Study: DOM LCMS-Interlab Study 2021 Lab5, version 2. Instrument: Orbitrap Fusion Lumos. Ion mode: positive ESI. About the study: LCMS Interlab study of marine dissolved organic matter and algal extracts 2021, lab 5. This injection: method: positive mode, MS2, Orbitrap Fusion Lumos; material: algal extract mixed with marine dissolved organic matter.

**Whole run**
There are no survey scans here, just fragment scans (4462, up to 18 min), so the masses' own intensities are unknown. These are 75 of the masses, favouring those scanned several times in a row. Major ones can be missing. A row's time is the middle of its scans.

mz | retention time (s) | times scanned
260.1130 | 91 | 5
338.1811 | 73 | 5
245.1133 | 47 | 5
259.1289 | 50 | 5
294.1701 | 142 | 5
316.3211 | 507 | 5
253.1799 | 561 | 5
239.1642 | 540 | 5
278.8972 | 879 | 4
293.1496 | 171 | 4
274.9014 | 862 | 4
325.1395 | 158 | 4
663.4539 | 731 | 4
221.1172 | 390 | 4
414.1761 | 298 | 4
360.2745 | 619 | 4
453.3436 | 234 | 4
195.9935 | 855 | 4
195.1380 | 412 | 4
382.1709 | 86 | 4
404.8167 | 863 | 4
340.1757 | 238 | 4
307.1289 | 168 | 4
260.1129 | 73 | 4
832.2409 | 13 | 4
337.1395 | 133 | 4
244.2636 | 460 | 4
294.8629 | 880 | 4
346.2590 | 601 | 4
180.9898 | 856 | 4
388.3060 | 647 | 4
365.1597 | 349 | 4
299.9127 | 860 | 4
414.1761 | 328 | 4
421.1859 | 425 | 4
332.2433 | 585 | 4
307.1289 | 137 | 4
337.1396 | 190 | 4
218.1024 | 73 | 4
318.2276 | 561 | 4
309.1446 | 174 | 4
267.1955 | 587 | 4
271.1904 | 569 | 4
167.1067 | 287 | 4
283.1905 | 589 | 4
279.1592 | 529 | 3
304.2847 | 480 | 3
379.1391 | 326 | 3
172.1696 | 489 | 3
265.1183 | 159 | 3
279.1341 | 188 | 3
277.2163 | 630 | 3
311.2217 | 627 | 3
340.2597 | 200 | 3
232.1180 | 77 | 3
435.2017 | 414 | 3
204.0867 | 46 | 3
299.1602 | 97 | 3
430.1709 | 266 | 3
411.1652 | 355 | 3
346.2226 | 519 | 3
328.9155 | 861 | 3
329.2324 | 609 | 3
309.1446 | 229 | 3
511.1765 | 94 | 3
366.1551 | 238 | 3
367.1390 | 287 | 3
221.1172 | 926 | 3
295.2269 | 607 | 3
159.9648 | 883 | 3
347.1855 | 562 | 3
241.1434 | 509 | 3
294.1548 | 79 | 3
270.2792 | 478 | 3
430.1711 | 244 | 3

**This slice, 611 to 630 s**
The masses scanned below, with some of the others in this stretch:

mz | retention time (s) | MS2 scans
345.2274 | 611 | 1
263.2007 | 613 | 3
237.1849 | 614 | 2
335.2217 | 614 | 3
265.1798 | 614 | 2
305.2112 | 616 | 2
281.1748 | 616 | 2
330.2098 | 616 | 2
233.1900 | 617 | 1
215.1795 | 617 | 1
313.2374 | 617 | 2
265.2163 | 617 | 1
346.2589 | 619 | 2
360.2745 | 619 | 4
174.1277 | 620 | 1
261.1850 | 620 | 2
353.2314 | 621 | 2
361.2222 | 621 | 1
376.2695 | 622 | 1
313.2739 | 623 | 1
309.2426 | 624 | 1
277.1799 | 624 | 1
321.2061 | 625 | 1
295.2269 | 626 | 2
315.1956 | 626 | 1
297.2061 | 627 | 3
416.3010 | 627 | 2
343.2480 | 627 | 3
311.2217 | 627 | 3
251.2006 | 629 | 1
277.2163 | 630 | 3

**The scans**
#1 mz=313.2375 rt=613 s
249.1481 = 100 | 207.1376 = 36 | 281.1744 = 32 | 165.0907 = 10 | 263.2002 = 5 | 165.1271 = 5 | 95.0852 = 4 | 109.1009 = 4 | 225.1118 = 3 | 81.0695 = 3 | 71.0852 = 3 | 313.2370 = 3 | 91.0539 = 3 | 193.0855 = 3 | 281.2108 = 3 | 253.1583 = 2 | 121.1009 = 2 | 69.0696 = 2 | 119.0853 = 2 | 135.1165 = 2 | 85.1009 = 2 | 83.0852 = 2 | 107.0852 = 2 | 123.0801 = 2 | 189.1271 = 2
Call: Composition C18H33O4+; not identified further. This scan alone may not settle the call. Much of the strong signal is not assigned to this ion.

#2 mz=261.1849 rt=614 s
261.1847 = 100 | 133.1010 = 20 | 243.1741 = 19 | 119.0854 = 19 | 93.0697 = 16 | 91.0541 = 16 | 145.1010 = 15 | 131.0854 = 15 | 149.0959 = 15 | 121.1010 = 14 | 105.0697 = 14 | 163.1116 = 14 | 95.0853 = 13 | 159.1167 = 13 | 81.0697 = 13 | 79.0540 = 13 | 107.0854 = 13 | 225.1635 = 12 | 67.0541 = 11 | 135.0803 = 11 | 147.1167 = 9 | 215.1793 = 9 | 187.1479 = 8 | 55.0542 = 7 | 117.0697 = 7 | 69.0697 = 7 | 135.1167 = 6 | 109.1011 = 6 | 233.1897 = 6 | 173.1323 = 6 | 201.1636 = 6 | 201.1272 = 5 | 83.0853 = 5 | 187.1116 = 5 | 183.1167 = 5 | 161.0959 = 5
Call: Composition C17H25O2+; not identified further.
Fragment ions: 55.0542 C4H7+; 67.0541 C5H7+ loss of C12H18O2; 69.0697 C5H9+ loss of C12H16O2; 79.0540 C6H7+ loss of C11H18O2; 81.0697 C6H9+ loss of C11H16O2; 83.0853 C6H11+ loss of C11H14O2; 91.0541 C7H7+ loss of C10H18O2; 93.0697 C7H9+ loss of C10H16O2; 95.0853 C7H11+ loss of C10H14O2; 105.0697 C8H9+ loss of C9H16O2; 107.0854 C8H11+ loss of C9H14O2; 109.1011 C8H13+ loss of C9H12O2; 117.0697 C9H9+ loss of C8H16O2; 119.0854 C9H11+ loss of C8H14O2; 121.1010 C9H13+ loss of C8H12O2; 131.0854 C10H11+ loss of C7H14O2; 133.1010 C10H13+ loss of C7H12O2; 135.0803 C9H11O+ loss of C8H14O; 135.1167 C10H15+ loss of C7H10O2; 145.1010 C11H13+ loss of C6H12O2; 147.1167 C11H15+ loss of C6H10O2; 149.0959 C10H13O+ loss of C7H12O; 159.1167 C12H15+ loss of C5H10O2; 161.0959 C11H13O+ loss of C6H12O; 163.1116 C11H15O+ loss of C6H10O; 173.1323 C13H17+ loss of C4H8O2; 183.1167 C14H15+; 187.1116 C13H15O+ loss of C4H10O; 187.1479 C14H19+ loss of C3H6O2; 201.1272 C14H17O+ loss of C3H8O; 201.1636 C15H21+ loss of C2H4O2; 215.1793 C16H23+ loss of CH2O2; 225.1635 C17H21+ loss of 2 H2O; 233.1897 C16H25O+ loss of CO; 243.1741 C17H23O+ loss of H2O; 261.1847 C17H25O2+ (precursor)

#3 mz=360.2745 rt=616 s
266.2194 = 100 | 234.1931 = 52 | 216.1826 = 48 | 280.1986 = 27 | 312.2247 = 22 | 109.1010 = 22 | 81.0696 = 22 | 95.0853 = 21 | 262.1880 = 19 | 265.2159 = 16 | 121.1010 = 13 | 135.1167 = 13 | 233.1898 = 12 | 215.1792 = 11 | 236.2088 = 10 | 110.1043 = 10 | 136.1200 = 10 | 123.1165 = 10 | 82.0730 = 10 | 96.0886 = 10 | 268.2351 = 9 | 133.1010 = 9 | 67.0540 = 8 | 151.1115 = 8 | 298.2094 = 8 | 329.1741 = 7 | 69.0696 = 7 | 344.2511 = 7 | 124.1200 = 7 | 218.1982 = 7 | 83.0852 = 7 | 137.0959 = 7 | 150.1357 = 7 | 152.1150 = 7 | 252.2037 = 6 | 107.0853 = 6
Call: Likely formula C19H34O5 ([M+NH4]+, ion C19H38NO5+). Much of the strong signal is not assigned to this ion.

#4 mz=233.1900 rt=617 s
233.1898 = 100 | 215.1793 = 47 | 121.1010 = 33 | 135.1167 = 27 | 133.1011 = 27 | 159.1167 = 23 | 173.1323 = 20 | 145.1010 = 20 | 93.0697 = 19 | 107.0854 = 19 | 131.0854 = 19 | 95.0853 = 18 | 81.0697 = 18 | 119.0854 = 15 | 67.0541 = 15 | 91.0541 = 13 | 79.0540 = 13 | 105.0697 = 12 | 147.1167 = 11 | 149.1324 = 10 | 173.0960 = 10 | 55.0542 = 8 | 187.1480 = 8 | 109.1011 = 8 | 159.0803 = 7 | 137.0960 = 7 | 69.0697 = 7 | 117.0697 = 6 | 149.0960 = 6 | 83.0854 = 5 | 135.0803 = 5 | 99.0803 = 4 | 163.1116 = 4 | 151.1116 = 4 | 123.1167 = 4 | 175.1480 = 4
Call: Composition C16H25O+; not identified further.
Fragment ions: 55.0542 C4H7+ loss of C12H18O; 67.0541 C5H7+ loss of C11H18O; 69.0697 C5H9+ loss of C11H16O; 79.0540 C6H7+ loss of C10H18O; 81.0697 C6H9+ loss of C10H16O; 83.0854 C6H11+ loss of C10H14O; 91.0541 C7H7+ loss of C9H18O; 93.0697 C7H9+ loss of C9H16O; 95.0853 C7H11+ loss of C9H14O; 99.0803 C6H11O+ loss of C10H14; 105.0697 C8H9+ loss of C8H16O; 107.0854 C8H11+ loss of C8H14O; 109.1011 C8H13+ loss of C8H12O; 117.0697 C9H9+ loss of C7H16O; 119.0854 C9H11+ loss of C7H14O; 121.1010 C9H13+ loss of C7H12O; 123.1167 C9H15+ loss of C7H10O; 131.0854 C10H11+ loss of C6H14O; 133.1011 C10H13+ loss of C6H12O; 135.0803 C9H11O+ loss of C7H14; 135.1167 C10H15+ loss of C6H10O; 137.0960 C9H13O+ loss of C7H12; 145.1010 C11H13+ loss of C5H12O; 147.1167 C11H15+ loss of C5H10O; 149.0960 C10H13O+ loss of C6H12; 149.1324 C11H17+ loss of C5H8O; 151.1116 C10H15O+ loss of C6H10; 159.1167 C12H15+ loss of C4H10O; 163.1116 C11H15O+ loss of C5H10; 173.1323 C13H17+ loss of C3H8O; 175.1480 C13H19+ loss of C3H6O; 187.1480 C14H19+ loss of C2H6O; 215.1793 C16H23+ loss of H2O; 233.1898 C16H25O+ (precursor)

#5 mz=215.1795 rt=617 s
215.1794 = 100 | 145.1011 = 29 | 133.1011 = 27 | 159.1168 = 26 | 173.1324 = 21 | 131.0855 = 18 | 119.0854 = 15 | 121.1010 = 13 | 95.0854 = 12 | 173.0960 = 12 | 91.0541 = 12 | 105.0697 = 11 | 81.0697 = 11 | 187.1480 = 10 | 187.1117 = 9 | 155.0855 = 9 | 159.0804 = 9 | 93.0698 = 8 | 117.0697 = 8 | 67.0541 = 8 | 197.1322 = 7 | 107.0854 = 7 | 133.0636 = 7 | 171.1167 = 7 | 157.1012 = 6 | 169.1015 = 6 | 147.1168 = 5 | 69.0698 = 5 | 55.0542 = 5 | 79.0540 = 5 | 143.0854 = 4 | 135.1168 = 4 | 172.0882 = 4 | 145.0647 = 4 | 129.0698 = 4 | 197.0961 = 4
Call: Composition C16H23+; not identified further.
Fragment ions: 55.0542 C4H7+ loss of C12H16; 67.0541 C5H7+ loss of C11H16; 69.0698 C5H9+ loss of C11H14; 79.0540 C6H7+ loss of C10H16; 81.0697 C6H9+ loss of C10H14; 91.0541 C7H7+ loss of C9H16; 93.0698 C7H9+ loss of C9H14; 95.0854 C7H11+ loss of C9H12; 105.0697 C8H9+ loss of C8H14; 107.0854 C8H11+ loss of C8H12; 117.0697 C9H9+ loss of C7H14; 119.0854 C9H11+ loss of C7H12; 121.1010 C9H13+ loss of C7H10; 129.0698 C10H9+ loss of C6H14; 131.0855 C10H11+ loss of C6H12; 133.1011 C10H13+ loss of C6H10; 135.1168 C10H15+ loss of C6H8; 143.0854 C11H11+ loss of C5H12; 145.1011 C11H13+ loss of C5H10; 147.1168 C11H15+ loss of C5H8; 157.1012 C12H13+ loss of C4H10; 159.1168 C12H15+ loss of C4H8; 171.1167 C13H15+ loss of C3H8; 173.1324 C13H17+ loss of C3H6; 187.1480 C14H19+ loss of C2H4; 215.1794 C16H23+ (precursor)

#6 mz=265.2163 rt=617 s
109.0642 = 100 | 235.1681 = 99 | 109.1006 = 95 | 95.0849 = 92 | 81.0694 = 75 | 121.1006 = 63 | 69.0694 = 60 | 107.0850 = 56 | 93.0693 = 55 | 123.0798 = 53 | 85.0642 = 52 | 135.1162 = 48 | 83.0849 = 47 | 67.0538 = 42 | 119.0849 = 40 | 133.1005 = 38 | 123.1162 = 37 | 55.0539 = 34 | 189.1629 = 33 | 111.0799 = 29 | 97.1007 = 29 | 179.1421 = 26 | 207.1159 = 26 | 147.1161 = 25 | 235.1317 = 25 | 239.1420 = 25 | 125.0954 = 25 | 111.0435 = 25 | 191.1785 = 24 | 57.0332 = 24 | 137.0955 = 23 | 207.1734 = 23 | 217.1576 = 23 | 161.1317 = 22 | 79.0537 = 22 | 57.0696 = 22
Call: Composition C17H29O2+; not identified further.
Fragment ions: 55.0539 C4H7+; 57.0332 C3H5O+; 57.0696 C4H9+; 67.0538 C5H7+ loss of C12H22O2; 69.0694 C5H9+ loss of C12H20O2; 79.0537 C6H7+ loss of C11H22O2; 81.0694 C6H9+ loss of C11H20O2; 83.0849 C6H11+ loss of C11H18O2; 85.0642 C5H9O+ loss of C12H20O; 93.0693 C7H9+ loss of C10H20O2; 95.0849 C7H11+ loss of C10H18O2; 97.1007 C7H13+ loss of C10H16O2; 107.0850 C8H11+ loss of C9H18O2; 109.0642 C7H9O+ loss of C10H20O; 109.1006 C8H13+ loss of C9H16O2; 111.0435 C6H7O2+ loss of C11H22; 111.0799 C7H11O+ loss of C10H18O; 119.0849 C9H11+ loss of C8H18O2; 121.1006 C9H13+ loss of C8H16O2; 123.0798 C8H11O+ loss of C9H18O; 123.1162 C9H15+ loss of C8H14O2; 125.0954 C8H13O+ loss of C9H16O; 133.1005 C10H13+ loss of C7H16O2; 135.1162 C10H15+ loss of C7H14O2; 137.0955 C9H13O+ loss of C8H16O; 147.1161 C11H15+ loss of C6H14O2; 161.1317 C12H17+ loss of C5H12O2; 179.1421 C12H19O+ loss of C5H10O; 189.1629 C14H21+ loss of C3H8O2; 191.1785 C14H23+ loss of C3H6O2; 207.1734 C14H23O+ loss of C3H6O; 217.1576 C15H21O+; 235.1681 C15H23O2+ loss of C2H6

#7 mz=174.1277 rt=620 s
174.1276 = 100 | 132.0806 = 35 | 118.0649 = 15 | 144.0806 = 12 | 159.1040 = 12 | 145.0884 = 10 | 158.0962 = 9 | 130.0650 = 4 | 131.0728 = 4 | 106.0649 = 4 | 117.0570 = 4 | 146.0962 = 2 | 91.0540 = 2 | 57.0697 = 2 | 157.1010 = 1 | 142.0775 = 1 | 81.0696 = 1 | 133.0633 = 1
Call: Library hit: 2,2,4-Trimethyl-1,2-dihydroquinoline; C12H15N; [M+H]+; CC1=CC(C)(C)Nc2ccccc21.
Fragment ions: 57.0697 C4H9+ loss of C8H7N; 91.0540 C7H7+ loss of C5H9N; 106.0649 C7H8N+ loss of C5H8; 117.0570 C8H7N+•; 118.0649 C8H8N+ loss of C4H8; 130.0650 C9H8N+ loss of C3H8; 131.0728 C9H9N+•; 132.0806 C9H10N+ loss of C3H6; 144.0806 C10H10N+ loss of C2H6; 145.0884 C10H11N+•; 146.0962 C10H12N+ loss of C2H4; 157.1010 C12H13+ loss of NH3; 158.0962 C11H12N+ loss of CH4; 159.1040 C11H13N+•; 174.1276 C12H16N+ (precursor)

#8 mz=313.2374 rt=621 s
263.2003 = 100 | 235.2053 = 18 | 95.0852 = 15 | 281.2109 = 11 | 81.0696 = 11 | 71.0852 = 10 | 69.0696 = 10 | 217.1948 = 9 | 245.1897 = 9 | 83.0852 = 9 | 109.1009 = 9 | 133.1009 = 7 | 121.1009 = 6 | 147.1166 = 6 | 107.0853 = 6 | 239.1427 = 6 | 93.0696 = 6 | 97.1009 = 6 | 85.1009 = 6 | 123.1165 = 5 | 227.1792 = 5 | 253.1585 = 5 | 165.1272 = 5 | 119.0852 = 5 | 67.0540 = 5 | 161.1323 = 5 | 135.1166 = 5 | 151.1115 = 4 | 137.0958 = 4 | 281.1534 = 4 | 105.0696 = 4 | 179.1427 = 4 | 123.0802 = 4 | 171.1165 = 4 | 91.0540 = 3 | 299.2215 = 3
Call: Likely formula C18H32O4 ([M+H]+, ion C18H33O4+).
Fragment ions: 67.0540 C5H7+; 69.0696 C5H9+; 71.0852 C5H11+; 81.0696 C6H9+; 83.0852 C6H11+; 85.1009 C6H13+; 93.0696 C7H9+; 95.0852 C7H11+; 97.1009 C7H13+; 107.0853 C8H11+; 109.1009 C8H13+; 119.0852 C9H11+; 121.1009 C9H13+ loss of C9H20O4; 123.1165 C9H15+ loss of C9H18O4; 133.1009 C10H13+; 135.1166 C10H15+ loss of C8H18O4; 137.0958 C9H13O+ loss of C9H20O3; 147.1166 C11H15+; 151.1115 C10H15O+ loss of C8H18O3; 161.1323 C12H17+; 165.1272 C11H17O+ loss of C7H16O3; 217.1948 C16H25+; 227.1792 C17H23+; 235.2053 C16H27O+ loss of C2H6O3; 245.1897 C17H25O+; 263.2003 C17H27O2+; 281.2109 C17H29O3+ loss of CH4O

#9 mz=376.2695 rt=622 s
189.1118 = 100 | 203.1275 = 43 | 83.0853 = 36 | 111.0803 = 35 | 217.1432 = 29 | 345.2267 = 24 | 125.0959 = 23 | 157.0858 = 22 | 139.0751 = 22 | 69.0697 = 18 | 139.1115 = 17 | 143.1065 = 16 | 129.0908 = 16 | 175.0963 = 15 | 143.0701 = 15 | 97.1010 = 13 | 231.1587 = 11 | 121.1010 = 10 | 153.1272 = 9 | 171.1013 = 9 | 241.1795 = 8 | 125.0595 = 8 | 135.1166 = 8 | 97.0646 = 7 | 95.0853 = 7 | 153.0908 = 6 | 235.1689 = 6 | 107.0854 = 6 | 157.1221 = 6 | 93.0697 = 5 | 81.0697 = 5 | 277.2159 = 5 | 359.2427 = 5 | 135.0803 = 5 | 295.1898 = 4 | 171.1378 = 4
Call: Composition C19H38NO6+; not identified further.
Fragment ions: 69.0697 C5H9+; 81.0697 C6H9+; 83.0853 C6H11+; 93.0697 C7H9+; 95.0853 C7H11+; 97.0646 C6H9O+; 97.1010 C7H13+; 107.0854 C8H11+; 111.0803 C7H11O+; 121.1010 C9H13+; 125.0595 C7H9O2+; 125.0959 C8H13O+; 129.0908 C7H13O2+; 135.0803 C9H11O+; 135.1166 C10H15+; 139.0751 C8H11O2+; 139.1115 C9H15O+; 143.0701 C7H11O3+; 143.1065 C8H15O2+; 153.0908 C9H13O2+; 153.1272 C10H17O+; 157.0858 C8H13O3+; 157.1221 C9H17O2+; 171.1013 C9H15O3+; 175.0963 C8H15O4+; 189.1118 C9H17O4+ loss of C10H21NO2; 203.1275 C10H19O4+ loss of C9H19NO2; 217.1432 C11H21O4+ loss of C8H17NO2; 231.1587 C12H23O4+ loss of C7H15NO2; 241.1795 C14H25O3+ loss of C5H13NO3; 277.2159 C18H29O2+; 345.2267 C18H33O6+ loss of CH5N; 359.2427 C19H35O6+ loss of NH3

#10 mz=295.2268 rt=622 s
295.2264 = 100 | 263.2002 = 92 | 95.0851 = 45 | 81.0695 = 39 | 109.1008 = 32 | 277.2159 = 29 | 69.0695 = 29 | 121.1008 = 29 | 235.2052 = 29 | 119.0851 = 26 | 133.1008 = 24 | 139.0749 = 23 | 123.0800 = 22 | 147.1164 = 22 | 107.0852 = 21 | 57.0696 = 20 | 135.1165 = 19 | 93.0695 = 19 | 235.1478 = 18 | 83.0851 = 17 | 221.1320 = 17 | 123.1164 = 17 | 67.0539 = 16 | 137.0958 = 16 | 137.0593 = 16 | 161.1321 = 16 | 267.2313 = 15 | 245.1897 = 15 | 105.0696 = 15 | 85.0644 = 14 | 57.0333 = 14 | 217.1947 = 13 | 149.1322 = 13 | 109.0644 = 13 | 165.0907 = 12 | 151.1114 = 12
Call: Composition C18H31O3+; not identified further.
Fragment ions: 57.0333 C3H5O+; 57.0696 C4H9+; 67.0539 C5H7+; 69.0695 C5H9+; 81.0695 C6H9+; 83.0851 C6H11+; 85.0644 C5H9O+; 93.0695 C7H9+; 95.0851 C7H11+; 105.0696 C8H9+ loss of C10H22O3; 107.0852 C8H11+ loss of C10H20O3; 109.0644 C7H9O+ loss of C11H22O2; 109.1008 C8H13+ loss of C10H18O3; 119.0851 C9H11+ loss of C9H20O3; 121.1008 C9H13+ loss of C9H18O3; 123.0800 C8H11O+ loss of C10H20O2; 123.1164 C9H15+ loss of C9H16O3; 133.1008 C10H13+ loss of C8H18O3; 135.1165 C10H15+ loss of C8H16O3; 137.0593 C8H9O2+ loss of C10H22O; 137.0958 C9H13O+ loss of C9H18O2; 139.0749 C8H11O2+ loss of C10H20O; 147.1164 C11H15+ loss of C7H16O3; 149.1322 C11H17+ loss of C7H14O3; 151.1114 C10H15O+ loss of C8H16O2; 161.1321 C12H17+ loss of C6H14O3; 165.0907 C10H13O2+ loss of C8H18O; 217.1947 C16H25+ loss of C2H6O3; 235.2052 C16H27O+ loss of C2H4O2; 245.1897 C17H25O+; 263.2002 C17H27O2+ loss of CH4O; 267.2313 C17H31O2+ loss of CO; 277.2159 C18H29O2+ loss of H2O; 295.2264 C18H31O3+ (precursor)

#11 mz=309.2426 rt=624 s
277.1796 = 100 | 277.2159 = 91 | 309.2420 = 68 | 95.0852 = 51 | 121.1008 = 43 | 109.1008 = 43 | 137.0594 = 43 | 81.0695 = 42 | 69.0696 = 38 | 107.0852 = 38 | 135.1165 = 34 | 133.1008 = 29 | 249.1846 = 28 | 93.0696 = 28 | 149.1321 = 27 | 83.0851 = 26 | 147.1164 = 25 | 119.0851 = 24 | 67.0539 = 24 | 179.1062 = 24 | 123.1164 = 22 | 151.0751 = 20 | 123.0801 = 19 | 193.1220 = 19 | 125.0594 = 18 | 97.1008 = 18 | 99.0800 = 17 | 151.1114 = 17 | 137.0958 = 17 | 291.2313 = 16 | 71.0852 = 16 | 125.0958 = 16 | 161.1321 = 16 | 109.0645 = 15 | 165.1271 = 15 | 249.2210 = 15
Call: Composition C19H33O3+; not identified further.
Fragment ions: 67.0539 C5H7+; 69.0696 C5H9+; 71.0852 C5H11+; 81.0695 C6H9+; 83.0851 C6H11+; 93.0696 C7H9+; 95.0852 C7H11+; 97.1008 C7H13+; 99.0800 C6H11O+; 107.0852 C8H11+; 109.0645 C7H9O+; 109.1008 C8H13+; 119.0851 C9H11+ loss of C10H22O3; 121.1008 C9H13+ loss of C10H20O3; 123.0801 C8H11O+ loss of C11H22O2; 123.1164 C9H15+ loss of C10H18O3; 125.0594 C7H9O2+ loss of C12H24O; 125.0958 C8H13O+ loss of C11H20O2; 133.1008 C10H13+ loss of C9H20O3; 135.1165 C10H15+ loss of C9H18O3; 137.0594 C8H9O2+ loss of C11H24O; 137.0958 C9H13O+ loss of C10H20O2; 147.1164 C11H15+ loss of C8H18O3; 149.1321 C11H17+ loss of C8H16O3; 151.0751 C9H11O2+ loss of C10H22O; 151.1114 C10H15O+ loss of C9H18O2; 161.1321 C12H17+ loss of C7H16O3; 165.1271 C11H17O+ loss of C8H16O2; 179.1062 C11H15O2+ loss of C8H18O; 193.1220 C12H17O2+ loss of C7H16O; 249.1846 C16H25O2+ loss of C3H8O; 249.2210 C17H29O+ loss of C2H4O2; 277.2159 C18H29O2+ loss of CH4O; 291.2313 C19H31O2+ loss of H2O; 309.2420 C19H33O3+ (precursor)

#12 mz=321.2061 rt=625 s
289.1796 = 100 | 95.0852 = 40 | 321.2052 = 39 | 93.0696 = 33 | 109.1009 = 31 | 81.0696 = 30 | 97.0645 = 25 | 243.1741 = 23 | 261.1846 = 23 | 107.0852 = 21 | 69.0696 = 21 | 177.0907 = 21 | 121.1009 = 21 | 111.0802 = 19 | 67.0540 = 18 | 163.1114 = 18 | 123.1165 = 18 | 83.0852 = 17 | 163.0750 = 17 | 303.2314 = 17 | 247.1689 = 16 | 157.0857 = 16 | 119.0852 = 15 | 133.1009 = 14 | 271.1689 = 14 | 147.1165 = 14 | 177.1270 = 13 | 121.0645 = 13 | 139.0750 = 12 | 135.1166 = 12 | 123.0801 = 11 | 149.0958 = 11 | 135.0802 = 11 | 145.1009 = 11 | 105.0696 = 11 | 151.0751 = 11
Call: Composition C19H29O4+; not identified further.
Fragment ions: 67.0540 C5H7+; 69.0696 C5H9+; 81.0696 C6H9+; 83.0852 C6H11+; 93.0696 C7H9+; 95.0852 C7H11+; 97.0645 C6H9O+; 105.0696 C8H9+; 107.0852 C8H11+; 109.1009 C8H13+; 111.0802 C7H11O+; 119.0852 C9H11+; 121.0645 C8H9O+; 121.1009 C9H13+; 123.0801 C8H11O+ loss of C11H18O3; 123.1165 C9H15+ loss of C10H14O4; 133.1009 C10H13+ loss of C9H16O4; 135.0802 C9H11O+ loss of C10H18O3; 135.1166 C10H15+ loss of C9H14O4; 139.0750 C8H11O2+ loss of C11H18O2; 145.1009 C11H13+ loss of C8H16O4; 147.1165 C11H15+ loss of C8H14O4; 149.0958 C10H13O+ loss of C9H16O3; 151.0751 C9H11O2+ loss of C10H18O2; 157.0857 C8H13O3+ loss of C11H16O; 163.0750 C10H11O2+ loss of C9H18O2; 163.1114 C11H15O+ loss of C8H14O3; 177.0907 C11H13O2+ loss of C8H16O2; 177.1270 C12H17O+ loss of C7H12O3; 243.1741 C17H23O+ loss of C2H6O3; 247.1689 C16H23O2+ loss of C3H6O2; 261.1846 C17H25O2+ loss of C2H4O2; 271.1689 C18H23O2+; 289.1796 C18H25O3+ loss of CH4O; 321.2052 C19H29O4+ (precursor)

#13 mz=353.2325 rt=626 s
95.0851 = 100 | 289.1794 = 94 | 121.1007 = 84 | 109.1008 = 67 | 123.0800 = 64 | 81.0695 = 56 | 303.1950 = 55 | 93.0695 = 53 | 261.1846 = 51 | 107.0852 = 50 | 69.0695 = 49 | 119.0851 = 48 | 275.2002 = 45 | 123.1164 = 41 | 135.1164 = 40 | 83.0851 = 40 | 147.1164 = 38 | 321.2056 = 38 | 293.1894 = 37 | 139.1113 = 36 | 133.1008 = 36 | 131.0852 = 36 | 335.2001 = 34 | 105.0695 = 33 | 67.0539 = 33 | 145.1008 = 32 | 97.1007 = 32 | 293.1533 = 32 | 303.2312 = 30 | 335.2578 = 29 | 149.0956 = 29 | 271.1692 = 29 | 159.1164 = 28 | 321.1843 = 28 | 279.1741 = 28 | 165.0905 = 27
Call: Composition C20H33O5+; not identified further.
Fragment ions: 67.0539 C5H7+; 69.0695 C5H9+; 81.0695 C6H9+; 83.0851 C6H11+; 93.0695 C7H9+; 95.0851 C7H11+; 97.1007 C7H13+; 105.0695 C8H9+; 107.0852 C8H11+; 109.1008 C8H13+; 119.0851 C9H11+; 121.1007 C9H13+; 123.0800 C8H11O+; 123.1164 C9H15+; 131.0852 C10H11+; 133.1008 C10H13+; 135.1164 C10H15+; 139.1113 C9H15O+; 145.1008 C11H13+; 147.1164 C11H15+; 149.0956 C10H13O+; 159.1164 C12H15+ loss of C8H18O5; 165.0905 C10H13O2+ loss of C10H20O3; 261.1846 C17H25O2+ loss of C3H8O3; 271.1692 C18H23O2+; 275.2002 C18H27O2+ loss of C2H6O3; 289.1794 C18H25O3+; 303.1950 C19H27O3+; 321.2056 C19H29O4+ loss of CH4O

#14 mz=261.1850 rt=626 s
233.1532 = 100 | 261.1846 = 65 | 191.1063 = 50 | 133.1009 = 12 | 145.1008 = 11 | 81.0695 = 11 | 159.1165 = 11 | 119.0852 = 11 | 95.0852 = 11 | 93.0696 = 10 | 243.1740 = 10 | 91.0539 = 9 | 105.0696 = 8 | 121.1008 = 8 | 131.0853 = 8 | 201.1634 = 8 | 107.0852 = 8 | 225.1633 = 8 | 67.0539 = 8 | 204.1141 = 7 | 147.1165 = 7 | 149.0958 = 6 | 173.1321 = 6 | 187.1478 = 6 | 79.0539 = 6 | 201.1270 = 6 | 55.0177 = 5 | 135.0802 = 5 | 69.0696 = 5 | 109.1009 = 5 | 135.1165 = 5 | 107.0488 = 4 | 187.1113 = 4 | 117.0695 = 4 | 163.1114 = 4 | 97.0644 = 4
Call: Composition C17H25O2+; not identified further.
Fragment ions: 55.0177 C3H3O+; 67.0539 C5H7+ loss of C12H18O2; 69.0696 C5H9+ loss of C12H16O2; 79.0539 C6H7+ loss of C11H18O2; 81.0695 C6H9+ loss of C11H16O2; 91.0539 C7H7+ loss of C10H18O2; 93.0696 C7H9+ loss of C10H16O2; 95.0852 C7H11+ loss of C10H14O2; 97.0644 C6H9O+ loss of C11H16O; 105.0696 C8H9+ loss of C9H16O2; 107.0488 C7H7O+ loss of C10H18O; 107.0852 C8H11+ loss of C9H14O2; 109.1009 C8H13+ loss of C9H12O2; 117.0695 C9H9+ loss of C8H16O2; 119.0852 C9H11+ loss of C8H14O2; 121.1008 C9H13+ loss of C8H12O2; 131.0853 C10H11+ loss of C7H14O2; 133.1009 C10H13+ loss of C7H12O2; 135.0802 C9H11O+ loss of C8H14O; 135.1165 C10H15+ loss of C7H10O2; 145.1008 C11H13+ loss of C6H12O2; 147.1165 C11H15+ loss of C6H10O2; 149.0958 C10H13O+ loss of C7H12O; 159.1165 C12H15+ loss of C5H10O2; 163.1114 C11H15O+ loss of C6H10O; 173.1321 C13H17+ loss of C4H8O2; 187.1113 C13H15O+ loss of C4H10O; 187.1478 C14H19+ loss of C3H6O2; 191.1063 C12H15O2+ loss of C5H10; 201.1270 C14H17O+ loss of C3H8O; 201.1634 C15H21+ loss of C2H4O2; 225.1633 C17H21+ loss of 2 H2O; 233.1532 C15H21O2+ loss of C2H4; 243.1740 C17H23O+ loss of H2O; 261.1846 C17H25O2+ (precursor)

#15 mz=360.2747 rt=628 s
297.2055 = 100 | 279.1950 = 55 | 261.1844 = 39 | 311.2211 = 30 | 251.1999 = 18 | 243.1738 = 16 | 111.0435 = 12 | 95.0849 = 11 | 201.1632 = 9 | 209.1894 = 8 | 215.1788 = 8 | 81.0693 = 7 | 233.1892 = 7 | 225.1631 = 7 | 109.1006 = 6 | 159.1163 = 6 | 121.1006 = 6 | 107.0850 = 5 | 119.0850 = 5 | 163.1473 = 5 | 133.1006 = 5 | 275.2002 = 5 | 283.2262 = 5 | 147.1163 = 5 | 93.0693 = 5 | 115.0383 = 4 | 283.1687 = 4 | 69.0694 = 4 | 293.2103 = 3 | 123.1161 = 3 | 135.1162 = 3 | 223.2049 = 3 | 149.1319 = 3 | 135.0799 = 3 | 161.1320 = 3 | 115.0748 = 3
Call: Likely formula C19H34O5 ([M+NH4]+, ion C19H38NO5+).
Fragment ions: 81.0693 C6H9+; 93.0693 C7H9+; 95.0849 C7H11+; 107.0850 C8H11+; 109.1006 C8H13+; 111.0435 C6H7O2+; 115.0383 C5H7O3+; 119.0850 C9H11+; 121.1006 C9H13+; 133.1006 C10H13+; 147.1163 C11H15+; 159.1163 C12H15+; 163.1473 C12H19+; 209.1894 C14H25O+ loss of C5H13NO4; 215.1788 C16H23+; 233.1892 C16H25O+; 243.1738 C17H23O+; 251.1999 C16H27O2+; 261.1844 C17H25O2+; 275.2002 C18H27O2+; 279.1950 C17H27O3+; 283.2262 C17H31O3+ loss of C2H7NO2; 297.2055 C17H29O4+; 311.2211 C18H31O4+

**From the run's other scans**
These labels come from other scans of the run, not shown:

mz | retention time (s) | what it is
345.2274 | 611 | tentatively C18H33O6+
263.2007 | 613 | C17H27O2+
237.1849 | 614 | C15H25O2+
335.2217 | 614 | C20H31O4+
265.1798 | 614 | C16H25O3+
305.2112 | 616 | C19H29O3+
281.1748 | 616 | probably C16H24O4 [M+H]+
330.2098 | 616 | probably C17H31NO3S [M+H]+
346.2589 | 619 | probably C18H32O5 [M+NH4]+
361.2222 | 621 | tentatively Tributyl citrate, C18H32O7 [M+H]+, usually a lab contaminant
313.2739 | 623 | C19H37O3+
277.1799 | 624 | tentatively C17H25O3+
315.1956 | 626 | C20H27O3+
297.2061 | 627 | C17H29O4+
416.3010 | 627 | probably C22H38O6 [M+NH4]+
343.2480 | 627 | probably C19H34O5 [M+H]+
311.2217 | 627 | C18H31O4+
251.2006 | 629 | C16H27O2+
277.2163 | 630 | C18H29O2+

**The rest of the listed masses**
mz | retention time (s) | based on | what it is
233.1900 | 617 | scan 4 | C16H25O+
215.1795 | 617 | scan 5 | C16H23+
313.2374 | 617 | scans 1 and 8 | probably C18H32O4 [M+H]+
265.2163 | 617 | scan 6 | C17H29O2+
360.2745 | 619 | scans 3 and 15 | probably C19H34O5 [M+NH4]+ (the spectrum may be mixed)
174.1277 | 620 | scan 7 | putatively 2,2,4-Trimethyl-1,2-dihydroquinoline, C12H15N [M+H]+, usually a lab contaminant
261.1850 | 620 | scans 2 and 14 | C17H25O2+
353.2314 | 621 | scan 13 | C20H33O5+
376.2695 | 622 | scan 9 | C19H38NO6+
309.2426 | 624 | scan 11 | C19H33O3+
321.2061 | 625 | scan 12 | C19H29O4+
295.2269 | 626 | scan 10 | C18H31O3+